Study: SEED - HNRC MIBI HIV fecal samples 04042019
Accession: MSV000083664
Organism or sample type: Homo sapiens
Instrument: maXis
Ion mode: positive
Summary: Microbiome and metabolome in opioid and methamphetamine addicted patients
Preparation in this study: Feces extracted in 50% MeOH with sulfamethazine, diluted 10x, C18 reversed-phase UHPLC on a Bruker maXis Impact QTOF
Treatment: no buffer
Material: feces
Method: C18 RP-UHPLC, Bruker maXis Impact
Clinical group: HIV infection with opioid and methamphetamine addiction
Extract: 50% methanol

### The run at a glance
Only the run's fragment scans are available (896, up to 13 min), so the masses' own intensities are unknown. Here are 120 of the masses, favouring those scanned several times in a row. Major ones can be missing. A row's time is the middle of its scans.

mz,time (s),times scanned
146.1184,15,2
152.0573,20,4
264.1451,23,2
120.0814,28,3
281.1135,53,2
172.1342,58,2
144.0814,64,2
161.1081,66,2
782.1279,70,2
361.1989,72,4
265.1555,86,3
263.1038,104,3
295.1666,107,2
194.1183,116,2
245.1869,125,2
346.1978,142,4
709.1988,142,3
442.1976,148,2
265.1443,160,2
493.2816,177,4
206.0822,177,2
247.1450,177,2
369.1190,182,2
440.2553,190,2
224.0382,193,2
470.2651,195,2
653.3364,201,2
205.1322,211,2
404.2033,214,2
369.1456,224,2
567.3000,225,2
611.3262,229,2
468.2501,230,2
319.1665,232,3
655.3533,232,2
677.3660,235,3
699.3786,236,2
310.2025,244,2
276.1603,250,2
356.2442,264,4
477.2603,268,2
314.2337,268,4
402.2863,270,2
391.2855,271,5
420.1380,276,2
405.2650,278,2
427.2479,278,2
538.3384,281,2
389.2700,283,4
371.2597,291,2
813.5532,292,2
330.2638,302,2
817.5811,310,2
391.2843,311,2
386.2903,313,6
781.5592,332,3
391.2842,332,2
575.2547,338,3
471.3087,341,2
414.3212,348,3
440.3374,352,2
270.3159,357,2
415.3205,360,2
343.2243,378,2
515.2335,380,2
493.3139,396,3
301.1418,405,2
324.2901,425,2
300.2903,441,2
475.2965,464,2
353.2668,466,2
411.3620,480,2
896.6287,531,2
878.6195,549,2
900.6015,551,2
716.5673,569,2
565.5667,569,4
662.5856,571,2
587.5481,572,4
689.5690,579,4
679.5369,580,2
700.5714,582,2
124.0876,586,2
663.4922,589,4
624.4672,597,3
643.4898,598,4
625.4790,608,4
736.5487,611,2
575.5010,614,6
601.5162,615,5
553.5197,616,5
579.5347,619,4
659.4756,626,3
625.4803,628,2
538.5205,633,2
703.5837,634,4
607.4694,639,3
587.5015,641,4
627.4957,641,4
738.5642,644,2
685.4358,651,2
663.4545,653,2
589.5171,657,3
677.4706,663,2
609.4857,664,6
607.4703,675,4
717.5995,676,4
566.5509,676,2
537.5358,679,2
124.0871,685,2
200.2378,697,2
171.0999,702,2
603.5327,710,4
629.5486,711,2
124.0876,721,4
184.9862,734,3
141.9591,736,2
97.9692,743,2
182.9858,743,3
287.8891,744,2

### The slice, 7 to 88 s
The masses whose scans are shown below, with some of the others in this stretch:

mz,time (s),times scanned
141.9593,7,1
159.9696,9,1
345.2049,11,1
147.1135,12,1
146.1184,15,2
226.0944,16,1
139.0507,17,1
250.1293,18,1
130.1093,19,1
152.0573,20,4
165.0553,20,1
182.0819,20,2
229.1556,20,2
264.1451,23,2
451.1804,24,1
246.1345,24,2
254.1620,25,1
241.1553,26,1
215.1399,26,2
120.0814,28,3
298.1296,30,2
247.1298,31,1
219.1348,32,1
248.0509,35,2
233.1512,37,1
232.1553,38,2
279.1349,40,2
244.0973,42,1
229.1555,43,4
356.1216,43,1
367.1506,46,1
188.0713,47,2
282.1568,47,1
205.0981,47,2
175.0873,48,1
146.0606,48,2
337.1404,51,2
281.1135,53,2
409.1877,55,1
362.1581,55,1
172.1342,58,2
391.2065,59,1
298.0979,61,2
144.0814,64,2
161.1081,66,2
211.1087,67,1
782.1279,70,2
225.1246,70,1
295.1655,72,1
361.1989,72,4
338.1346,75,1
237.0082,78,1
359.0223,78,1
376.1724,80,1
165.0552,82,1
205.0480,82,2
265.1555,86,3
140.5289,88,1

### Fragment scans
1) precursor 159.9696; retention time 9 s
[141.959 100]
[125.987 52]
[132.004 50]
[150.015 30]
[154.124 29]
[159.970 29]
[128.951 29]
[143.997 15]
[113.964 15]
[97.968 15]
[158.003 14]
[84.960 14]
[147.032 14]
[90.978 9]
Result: Likely iron adduct ion: FeC3H6NO3+. Confidence 0.97.

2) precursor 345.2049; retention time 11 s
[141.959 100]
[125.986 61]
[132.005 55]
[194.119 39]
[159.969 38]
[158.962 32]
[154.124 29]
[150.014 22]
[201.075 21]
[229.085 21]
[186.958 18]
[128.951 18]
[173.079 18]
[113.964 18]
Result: Unknown.

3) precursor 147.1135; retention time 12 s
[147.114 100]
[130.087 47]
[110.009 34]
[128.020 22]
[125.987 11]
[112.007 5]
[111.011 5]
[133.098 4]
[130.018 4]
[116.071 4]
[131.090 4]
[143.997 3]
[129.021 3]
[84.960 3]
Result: Ion formula probably C6H15N2O2+.

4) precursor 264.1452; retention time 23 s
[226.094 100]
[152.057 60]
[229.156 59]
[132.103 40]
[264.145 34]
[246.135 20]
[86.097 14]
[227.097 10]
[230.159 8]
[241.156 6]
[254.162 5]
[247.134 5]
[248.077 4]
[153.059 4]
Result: Ion formula probably C11H22NO6+. A better scan would help confirm this. Much of the strong signal is not assigned to this ion.

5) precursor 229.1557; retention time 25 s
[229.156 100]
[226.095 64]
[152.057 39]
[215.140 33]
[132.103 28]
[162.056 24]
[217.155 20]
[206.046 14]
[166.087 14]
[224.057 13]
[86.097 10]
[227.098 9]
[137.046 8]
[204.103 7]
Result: Ion formula C11H21N2O3+; adduct and structure open. A better scan would help confirm this.

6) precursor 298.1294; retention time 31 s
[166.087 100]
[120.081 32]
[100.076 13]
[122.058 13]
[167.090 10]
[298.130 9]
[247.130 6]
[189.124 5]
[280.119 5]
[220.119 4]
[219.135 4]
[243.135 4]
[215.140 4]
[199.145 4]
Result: Ion formula probably C14H20NO6+. Confidence 0.52.
Chance of each structure for C14H19NO6 [M+H]+:
- O=C(O)C(Cc1ccccc1)NC1OC(CO)C(O)C1O 16%
- not listed 84%
Assigned peaks:
- m/z 100.076 C5H10NO+ (C9H10O5 lost)
- m/z 120.081 C8H10N+ (C6H10O6 lost)
- m/z 166.087 C9H12NO2+ (C5H8O4 lost)
- m/z 280.119 C14H18NO5+ (H2O lost)
- m/z 298.130 C14H20NO6+ (precursor)

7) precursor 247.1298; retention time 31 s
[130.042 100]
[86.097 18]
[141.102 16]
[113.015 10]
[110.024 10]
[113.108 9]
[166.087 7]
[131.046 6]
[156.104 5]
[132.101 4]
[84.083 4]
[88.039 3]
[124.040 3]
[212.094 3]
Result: Tentatively aspartylleucine, CC(C)CC(NC(=O)C(N)CC(=O)O)C(=O)O or a related isomer (C10H18N2O5, [M+H]+). Confidence 0.52. Likely class: Carboxylic acids and derivatives. A better scan would help confirm this.
Assigned peaks:
- m/z 86.097 C5H12N+ (C5H7NO5 lost)
- m/z 110.024 C5H4NO2+
- m/z 113.108 C6H13N2+ (C4H6O5 lost)
- m/z 141.102 C7H13N2O+ (C3H6O4 lost)
- m/z 156.104 C8H14NO2+ (C2H5NO3 lost)
- m/z 166.087 C9H12NO2+

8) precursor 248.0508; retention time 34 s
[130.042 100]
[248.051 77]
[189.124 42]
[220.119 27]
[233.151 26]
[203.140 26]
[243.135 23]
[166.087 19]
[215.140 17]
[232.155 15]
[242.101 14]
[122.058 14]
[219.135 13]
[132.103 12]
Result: [M+H]+ of C8H10FN3O3S; best candidate, uncertain: Emtricitabine, Nc1nc(=O)n(C2CSC(CO)O2)cc1F. Much of the strong signal is not assigned to this ion.

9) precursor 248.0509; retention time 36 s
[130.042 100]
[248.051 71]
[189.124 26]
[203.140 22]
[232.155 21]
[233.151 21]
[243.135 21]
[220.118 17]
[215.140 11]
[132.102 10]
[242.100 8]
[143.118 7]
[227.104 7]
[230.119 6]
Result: [M+H]+ of C8H10FN3O3S; best candidate, uncertain: Emtricitabine, Nc1nc(=O)n(C2CSC(CO)O2)cc1F.

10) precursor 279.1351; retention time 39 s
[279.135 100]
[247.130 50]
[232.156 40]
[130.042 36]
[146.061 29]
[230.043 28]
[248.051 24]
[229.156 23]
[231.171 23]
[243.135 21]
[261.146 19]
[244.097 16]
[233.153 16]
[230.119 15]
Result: Ion formula probably C14H19N2O4+. A better scan would help confirm this.

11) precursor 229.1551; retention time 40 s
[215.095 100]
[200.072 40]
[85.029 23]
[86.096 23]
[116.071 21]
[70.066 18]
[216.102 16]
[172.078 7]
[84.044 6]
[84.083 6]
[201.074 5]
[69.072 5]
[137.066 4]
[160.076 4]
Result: Ion formula C11H21N2O3+; adduct and structure open. A better scan would help confirm this. Much of the strong signal is not assigned to this ion.

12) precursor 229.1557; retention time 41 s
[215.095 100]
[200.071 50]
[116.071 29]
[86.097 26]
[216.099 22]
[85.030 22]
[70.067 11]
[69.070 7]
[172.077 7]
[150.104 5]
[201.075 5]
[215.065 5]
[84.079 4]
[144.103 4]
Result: Ion formula C11H21N2O3+; adduct and structure open. A better scan would help confirm this. Much of the strong signal is not assigned to this ion.

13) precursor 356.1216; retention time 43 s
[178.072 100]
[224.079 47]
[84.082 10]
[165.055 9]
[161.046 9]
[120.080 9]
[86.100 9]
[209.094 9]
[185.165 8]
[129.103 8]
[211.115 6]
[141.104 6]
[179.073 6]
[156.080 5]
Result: [M+H]+ of C13H17N5O7; best candidate, uncertain: CC(Nc1nc(O)c2ncn(C3OC(CO)C(O)C3O)c2n1)C(=O)O. Confidence 0.54.
Chance of each structure for C13H17N5O7 [M+H]+:
- CC(Nc1nc(O)c2ncn(C3OC(CO)C(O)C3O)c2n1)C(=O)O 54%
- not listed 46%
Assigned peaks:
- m/z 84.082 C5H10N+
- m/z 120.080 C8H10N+
- m/z 129.103 C6H13N2O+
- m/z 141.104 C7H13N2O+
- m/z 156.080 C11H10N+
- m/z 165.055 C9H9O3+ (C4H9N5O4 lost)
- m/z 209.094 C10H13N2O3+ (C3H5N3O4 lost)
- m/z 224.079 C8H10N5O3+ (C5H8O4 lost)

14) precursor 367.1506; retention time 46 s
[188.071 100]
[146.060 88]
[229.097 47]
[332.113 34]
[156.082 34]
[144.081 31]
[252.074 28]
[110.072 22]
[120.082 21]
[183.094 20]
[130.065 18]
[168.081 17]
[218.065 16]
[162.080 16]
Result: Ion formula C17H23N2O7+; adduct and structure open. Confidence 1.00. Likely class: Nucleoside and nucleotide analogues.
Assigned peaks:
- m/z 120.082 C8H10N+
- m/z 130.065 C9H8N+
- m/z 144.081 C10H10N+
- m/z 146.060 C9H8NO+
- m/z 156.082 C11H10N+
- m/z 168.081 C12H10N+ (C5H13NO7 lost)
- m/z 183.094 C12H11N2+ (C5H12O7 lost)
- m/z 188.071 C11H10NO2+ (C6H13NO5 lost)
- m/z 218.065 C8H12NO6+ (C9H11NO lost)
- m/z 229.097 C13H13N2O2+ (C4H10O5 lost)
- m/z 332.113 C17H18NO6+ (H2O + NH3 lost)

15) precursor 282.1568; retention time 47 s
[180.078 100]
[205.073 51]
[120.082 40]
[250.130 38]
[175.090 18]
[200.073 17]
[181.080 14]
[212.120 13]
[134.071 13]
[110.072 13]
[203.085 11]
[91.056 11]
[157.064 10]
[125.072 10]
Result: Neutral losses: CH4O to 250.130. Fragments with one fitting formula: 120.082 C8H10N+.

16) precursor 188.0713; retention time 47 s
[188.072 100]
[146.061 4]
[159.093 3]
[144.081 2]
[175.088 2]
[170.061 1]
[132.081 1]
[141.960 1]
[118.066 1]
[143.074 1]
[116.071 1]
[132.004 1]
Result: Ion formula C11H10NO2+; adduct and structure open. Confidence 1.00.
Assigned peaks:
- m/z 118.066 C8H8N+ (C3H2O2 lost)
- m/z 132.081 C9H10N+ (C2O2 lost)
- m/z 144.081 C10H10N+ (CO2 lost)
- m/z 146.061 C9H8NO+ (C2H2O lost)
- m/z 170.061 C11H8NO+ (H2O lost)
- m/z 188.072 C11H10NO2+ (precursor)

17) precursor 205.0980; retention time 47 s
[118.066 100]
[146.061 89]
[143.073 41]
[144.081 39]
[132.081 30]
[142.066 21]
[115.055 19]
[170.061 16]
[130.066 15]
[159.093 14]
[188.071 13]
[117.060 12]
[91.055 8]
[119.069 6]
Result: Tryptophan, C11H12N2O2, [M+H]+, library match (level 2). SMILES NC(Cc1c[nH]c2ccccc12)C(=O)O. Class: Organoheterocyclic compounds / Indoles and derivatives.
Assigned peaks:
- m/z 91.055 C7H7+ (C4H6N2O2 lost)
- m/z 115.055 C9H7+ (C2H6N2O2 lost)
- m/z 118.066 C8H8N+ (*c1c[nH]c2ccccc12)
- m/z 130.066 C9H8N+ indolylmethyl (quinolinium)
- m/z 132.081 C9H10N+ (*Cc1c[nH]c2ccccc12)
- m/z 142.066 C10H8N+ (CH5NO2 lost)
- m/z 144.081 C10H10N+ (CH3NO2 lost)
- m/z 146.061 C9H8NO+ (C2H5NO lost)
- m/z 159.093 C10H11N2+ tryptophan immonium
- m/z 170.061 C11H8NO+ (H2O + NH3 lost)
- m/z 188.071 C11H10NO2+ (NH3 lost)

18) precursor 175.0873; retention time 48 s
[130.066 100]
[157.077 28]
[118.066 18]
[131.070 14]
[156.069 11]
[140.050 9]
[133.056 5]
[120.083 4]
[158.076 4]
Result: C10H11N2O+; most likely C10H10N2O as [M+H]+. No structure assigned. Confidence 0.99.
Chance of each structure for C10H10N2O [M+H]+:
- 2-amino-1-(1H-indol-3-yl)ethanone, NCC(=O)c1c[nH]c2ccccc12 17%
- not listed 83%
Assigned peaks:
- m/z 118.066 C8H8N+ (C2H3NO lost)
- m/z 130.066 C9H8N+ (CH3NO lost)
- m/z 140.050 C10H6N+ (H2O + NH3 lost)
- m/z 157.077 C10H9N2+ (H2O lost)

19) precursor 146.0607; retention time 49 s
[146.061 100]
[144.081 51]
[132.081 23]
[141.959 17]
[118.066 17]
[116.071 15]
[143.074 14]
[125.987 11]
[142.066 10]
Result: Ion formula C9H8NO+; adduct and structure open. Much of the strong signal is not assigned to this ion.

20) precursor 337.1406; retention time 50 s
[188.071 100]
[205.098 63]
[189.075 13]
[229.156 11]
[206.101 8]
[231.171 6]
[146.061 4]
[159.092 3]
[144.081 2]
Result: C16H21N2O6+; most likely C16H20N2O6 as [M+H]+. No structure assigned. A better scan would help confirm this. Confidence 0.92.
Chance of each structure for C16H20N2O6 [M+H]+:
- NC(Cc1cn(C2OCC(O)C(O)C2O)c2ccccc12)C(=O)O 10%
- NC(Cc1cn(C2OC(CO)C(O)C2O)c2ccccc12)C(=O)O (in silico) 8%
- O=C(O)C1Cc2c([nH]c3ccccc23)C(C(O)C(O)C(O)CO)N1 8%
- NC(Cc1c(C2OCC(O)C(O)C2O)[nH]c2ccccc12)C(=O)O 6%
- not listed 68%
Assigned peaks:
- m/z 146.061 C9H8NO+ (C7H13NO5 lost)
- m/z 188.071 C11H10NO2+ (C5H11NO4 lost)
- m/z 205.098 C11H13N2O2+ (C5H8O4 lost)

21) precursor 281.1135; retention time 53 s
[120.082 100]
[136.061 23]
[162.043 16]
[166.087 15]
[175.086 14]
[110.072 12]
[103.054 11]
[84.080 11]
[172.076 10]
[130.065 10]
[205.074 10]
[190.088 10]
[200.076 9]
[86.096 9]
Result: Likely Asp-Phe, NC(CC(=O)O)C(=O)NC(Cc1ccccc1)C(=O)O or a close isomer (C13H16N2O5, [M+H]+). Confidence 0.80. Likely class: Carboxylic acids and derivatives. A better scan would help confirm this.
Assigned peaks:
- m/z 84.080 C5H10N+ (C8H7NO5 lost)
- m/z 86.096 C5H12N+ (C8H5NO5 lost)
- m/z 103.054 C8H7+ (C5H10N2O5 lost)
- m/z 120.082 C8H10N+ (C5H7NO5 lost)
- m/z 130.065 C9H8N+ (C4H9NO5 lost)
- m/z 136.061 C4H10NO4+ (C9H7NO lost)
- m/z 166.087 C9H12NO2+ (C4H5NO3 lost)
- m/z 172.076 C11H10NO+ (C2H7NO4 lost)
- m/z 175.086 C10H11N2O+ (C3H6O4 lost)
- m/z 190.088 C11H12NO2+ (C2H5NO3 lost)

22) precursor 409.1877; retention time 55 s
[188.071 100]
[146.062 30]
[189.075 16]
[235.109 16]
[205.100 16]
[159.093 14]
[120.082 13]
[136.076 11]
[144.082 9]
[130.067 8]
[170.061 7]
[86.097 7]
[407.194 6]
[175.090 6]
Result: Ion formula C22H25N4O4+; adduct and structure open. Confidence 0.98. Likely class: Carboxylic acids and derivatives.
Assigned peaks:
- m/z 86.097 C5H12N+
- m/z 120.082 C8H10N+
- m/z 130.067 C9H8N+
- m/z 136.076 C8H10NO+
- m/z 144.082 C10H10N+
- m/z 146.062 C9H8NO+
- m/z 159.093 C10H11N2+
- m/z 170.061 C11H8NO+
- m/z 188.071 C11H10NO2+
- m/z 205.100 C11H13N2O2+
- m/z 235.109 C12H15N2O3+ (C10H10N2O lost)

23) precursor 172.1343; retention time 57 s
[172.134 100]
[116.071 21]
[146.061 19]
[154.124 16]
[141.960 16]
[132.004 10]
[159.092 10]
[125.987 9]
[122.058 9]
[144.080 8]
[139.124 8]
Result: C9H18NO2+; most likely C9H17NO2 as [M+H]+. No structure assigned.

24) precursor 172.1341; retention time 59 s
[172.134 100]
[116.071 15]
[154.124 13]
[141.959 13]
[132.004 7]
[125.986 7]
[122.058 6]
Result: C9H18NO2+; most likely C9H17NO2 as [M+H]+. No structure assigned.

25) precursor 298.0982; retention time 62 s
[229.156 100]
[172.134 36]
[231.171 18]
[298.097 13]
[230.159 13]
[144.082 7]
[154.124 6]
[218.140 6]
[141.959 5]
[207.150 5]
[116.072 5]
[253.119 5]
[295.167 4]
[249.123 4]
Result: Ion formula probably C11H16N5O3S+. A better scan would help confirm this. Much of the strong signal is not assigned to this ion.

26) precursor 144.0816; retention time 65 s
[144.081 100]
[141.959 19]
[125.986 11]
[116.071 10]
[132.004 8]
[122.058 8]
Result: Ion formula probably C10H10N+. A better scan would help confirm this.

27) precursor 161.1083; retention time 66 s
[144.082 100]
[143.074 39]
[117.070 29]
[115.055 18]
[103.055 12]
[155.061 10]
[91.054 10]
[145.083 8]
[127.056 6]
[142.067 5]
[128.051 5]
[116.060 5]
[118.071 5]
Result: Likely Tryptamine, NCCc1c[nH]c2ccccc12 (C10H12N2, [M+H]+). Confidence 0.83. Likely class: Indoles and derivatives.
Chance of each structure for C10H12N2 [M+H]+:
- Tryptamine, NCCc1c[nH]c2ccccc12 83%
- not listed 17%
Assigned peaks:
- m/z 91.054 C7H7+ (C3H6N2 lost)
- m/z 103.055 C8H7+ (C2H6N2 lost)
- m/z 115.055 C9H7+ (CH6N2 lost)
- m/z 117.070 C9H9+ (CH4N2 lost)
- m/z 144.082 C10H10N+ (NH3 lost)

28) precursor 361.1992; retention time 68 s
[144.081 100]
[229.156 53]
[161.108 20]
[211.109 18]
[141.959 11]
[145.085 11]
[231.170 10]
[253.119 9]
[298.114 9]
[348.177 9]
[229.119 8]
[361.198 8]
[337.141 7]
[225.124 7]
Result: Ion formula probably C16H29N2O7+. A better scan would help confirm this. Confidence 0.90.
Assigned peaks:
- m/z 144.081 C10H10N+
- m/z 161.108 C10H13N2+
- m/z 211.109 C10H15N2O3+ (C6H14O4 lost)
- m/z 225.124 C11H17N2O3+ (C5H12O4 lost)
- m/z 229.119 C10H17N2O4+ (C6H12O3 lost)
- m/z 229.156 C11H21N2O3+ (C5H8O4 lost)
- m/z 231.170 C11H23N2O3+ (C5H6O4 lost)
- m/z 361.198 C16H29N2O7+ (precursor)

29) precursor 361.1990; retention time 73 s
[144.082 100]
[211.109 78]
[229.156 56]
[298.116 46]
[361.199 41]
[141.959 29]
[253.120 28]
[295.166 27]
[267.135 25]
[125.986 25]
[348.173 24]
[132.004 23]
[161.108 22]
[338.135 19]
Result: Ion formula probably C16H29N2O7+. A better scan would help confirm this. Confidence 0.89.
Assigned peaks:
- m/z 144.082 C10H10N+
- m/z 161.108 C10H13N2+
- m/z 211.109 C10H15N2O3+ (C6H14O4 lost)
- m/z 229.156 C11H21N2O3+ (C5H8O4 lost)
- m/z 267.135 C13H19N2O4+
- m/z 295.166 C15H23N2O4+
- m/z 361.199 C16H29N2O7+ (precursor)

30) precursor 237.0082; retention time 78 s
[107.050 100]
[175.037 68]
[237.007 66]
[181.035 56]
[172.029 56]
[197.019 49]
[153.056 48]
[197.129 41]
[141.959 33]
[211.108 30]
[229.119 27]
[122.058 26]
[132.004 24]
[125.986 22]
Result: No annotation.

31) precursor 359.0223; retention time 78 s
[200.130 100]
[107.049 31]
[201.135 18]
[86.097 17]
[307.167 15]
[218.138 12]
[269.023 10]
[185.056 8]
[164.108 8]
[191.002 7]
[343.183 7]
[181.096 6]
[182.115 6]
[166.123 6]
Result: Fragments with one fitting formula: 86.097 C5H12N+.

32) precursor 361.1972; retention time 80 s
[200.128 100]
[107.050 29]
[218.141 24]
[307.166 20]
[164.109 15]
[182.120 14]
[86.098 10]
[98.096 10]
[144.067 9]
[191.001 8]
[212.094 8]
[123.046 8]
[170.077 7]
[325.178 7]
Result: Ion formula probably C16H29N2O7+. A better scan would help confirm this. Confidence 0.86.
Assigned peaks:
- m/z 86.098 C5H12N+
- m/z 98.096 C6H12N+
- m/z 107.050 C7H7O+
- m/z 123.046 C7H7O2+
- m/z 144.067 C6H10NO3+
- m/z 164.109 C10H14NO+ (C6H15NO6 lost)
- m/z 182.120 C10H16NO2+ (C6H13NO5 lost)
- m/z 200.128 C10H18NO3+ (C6H11NO4 lost)
- m/z 212.094 C10H14NO4+ (C6H15NO3 lost)
- m/z 218.141 C10H20NO4+ (C6H9NO3 lost)
- m/z 307.166 C16H23N2O4+ (3 H2O lost)
- m/z 325.178 C16H25N2O5+ (2 H2O lost)

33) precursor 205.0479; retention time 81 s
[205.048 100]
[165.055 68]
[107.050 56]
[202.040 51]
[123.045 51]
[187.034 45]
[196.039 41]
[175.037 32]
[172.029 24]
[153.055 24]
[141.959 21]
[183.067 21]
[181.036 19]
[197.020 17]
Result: C9H10NaO4+; most likely C9H10O4 as [M+Na]+. No structure assigned.

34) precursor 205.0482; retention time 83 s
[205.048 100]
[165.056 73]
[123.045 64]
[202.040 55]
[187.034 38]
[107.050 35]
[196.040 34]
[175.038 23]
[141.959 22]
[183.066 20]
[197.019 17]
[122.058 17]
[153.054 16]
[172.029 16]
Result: C9H10NaO4+; most likely C9H10O4 as [M+Na]+. No structure assigned.

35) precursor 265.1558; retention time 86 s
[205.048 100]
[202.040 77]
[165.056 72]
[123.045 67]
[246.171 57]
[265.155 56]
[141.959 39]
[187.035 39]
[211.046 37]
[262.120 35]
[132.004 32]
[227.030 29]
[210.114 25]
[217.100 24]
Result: Ion formula C14H21N2O3+; adduct and structure open. A better scan would help confirm this. Much of the strong signal is not assigned to this ion.

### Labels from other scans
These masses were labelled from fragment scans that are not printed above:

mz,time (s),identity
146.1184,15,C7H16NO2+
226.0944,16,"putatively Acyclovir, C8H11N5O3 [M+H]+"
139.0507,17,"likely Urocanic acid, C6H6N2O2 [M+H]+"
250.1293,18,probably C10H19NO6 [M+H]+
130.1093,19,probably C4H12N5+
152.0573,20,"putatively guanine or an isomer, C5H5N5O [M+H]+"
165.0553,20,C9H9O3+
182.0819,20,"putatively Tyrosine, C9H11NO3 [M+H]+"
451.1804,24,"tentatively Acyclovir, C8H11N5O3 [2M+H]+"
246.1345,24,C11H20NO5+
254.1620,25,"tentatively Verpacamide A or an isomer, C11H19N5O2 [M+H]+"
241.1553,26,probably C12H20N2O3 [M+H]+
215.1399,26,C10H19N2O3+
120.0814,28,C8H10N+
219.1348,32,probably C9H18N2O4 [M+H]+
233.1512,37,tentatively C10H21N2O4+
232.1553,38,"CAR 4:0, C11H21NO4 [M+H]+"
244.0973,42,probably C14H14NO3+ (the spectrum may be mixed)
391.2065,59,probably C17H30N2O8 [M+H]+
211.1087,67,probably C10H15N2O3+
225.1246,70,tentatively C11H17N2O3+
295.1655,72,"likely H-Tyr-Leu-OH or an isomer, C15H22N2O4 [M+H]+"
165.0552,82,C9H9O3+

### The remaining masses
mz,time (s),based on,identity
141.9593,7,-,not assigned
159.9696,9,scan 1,probably an iron adduct ion
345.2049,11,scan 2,not assigned
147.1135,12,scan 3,tentatively C6H15N2O2+
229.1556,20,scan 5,probably C11H21N2O3+
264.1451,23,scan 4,tentatively C11H22NO6+ (the spectrum may be mixed)
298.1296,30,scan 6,tentatively C14H20NO6+
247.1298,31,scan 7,"tentatively aspartylleucine or an isomer, C10H18N2O5 [M+H]+"
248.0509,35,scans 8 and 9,"tentatively Emtricitabine, C8H10FN3O3S [M+H]+ (the spectrum may be mixed)"
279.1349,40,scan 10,tentatively C14H19N2O4+
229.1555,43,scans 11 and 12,probably C11H21N2O3+ (the spectrum may be mixed)
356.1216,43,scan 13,"tentatively CC(Nc1nc(O)c2ncn(C3OC(CO)C(O)C3O)c2n1)C(=O)O, C13H17N5O7 [M+H]+"
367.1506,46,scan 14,C17H23N2O7+
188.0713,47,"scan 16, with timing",probably [M+H-NH3]+ of the molecule that gives 205.0981 (putatively Tryptophan)
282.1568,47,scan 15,not assigned
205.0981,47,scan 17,"putatively Tryptophan, C11H12N2O2 [M+H]+"
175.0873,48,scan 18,probably C10H10N2O [M+H]+
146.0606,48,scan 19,probably C9H8NO+ (the spectrum may be mixed)
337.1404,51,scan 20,probably C16H20N2O6 [M+H]+
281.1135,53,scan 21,"likely Asp-Phe or an isomer, C13H16N2O5 [M+H]+"
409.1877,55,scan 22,C22H25N4O4+
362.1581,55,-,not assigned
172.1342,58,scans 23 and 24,probably C9H17NO2 [M+H]+
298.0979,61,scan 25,tentatively C11H16N5O3S+ (the spectrum may be mixed)
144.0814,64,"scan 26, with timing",probably [M+H-NH3]+ of the molecule that gives 161.1081 (likely Tryptamine)
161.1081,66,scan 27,"likely Tryptamine, C10H12N2 [M+H]+"
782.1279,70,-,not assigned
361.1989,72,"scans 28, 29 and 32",tentatively C16H29N2O7+
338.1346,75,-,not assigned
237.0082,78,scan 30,not assigned
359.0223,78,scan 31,not assigned
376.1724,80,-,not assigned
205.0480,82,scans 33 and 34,probably C9H10O4 [M+Na]+
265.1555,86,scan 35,probably C14H21N2O3+ (the spectrum may be mixed)
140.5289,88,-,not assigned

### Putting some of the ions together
- At 47 s, 2 masses probably come from one molecule, putatively Tryptophan (C11H12N2O2): 205.0981 [M+H]+ and 188.0713 [M+H-NH3]+.
- At 66 s, 2 masses probably come from one molecule, likely Tryptamine (C10H12N2): 161.1081 [M+H]+ and 144.0814 [M+H-NH3]+.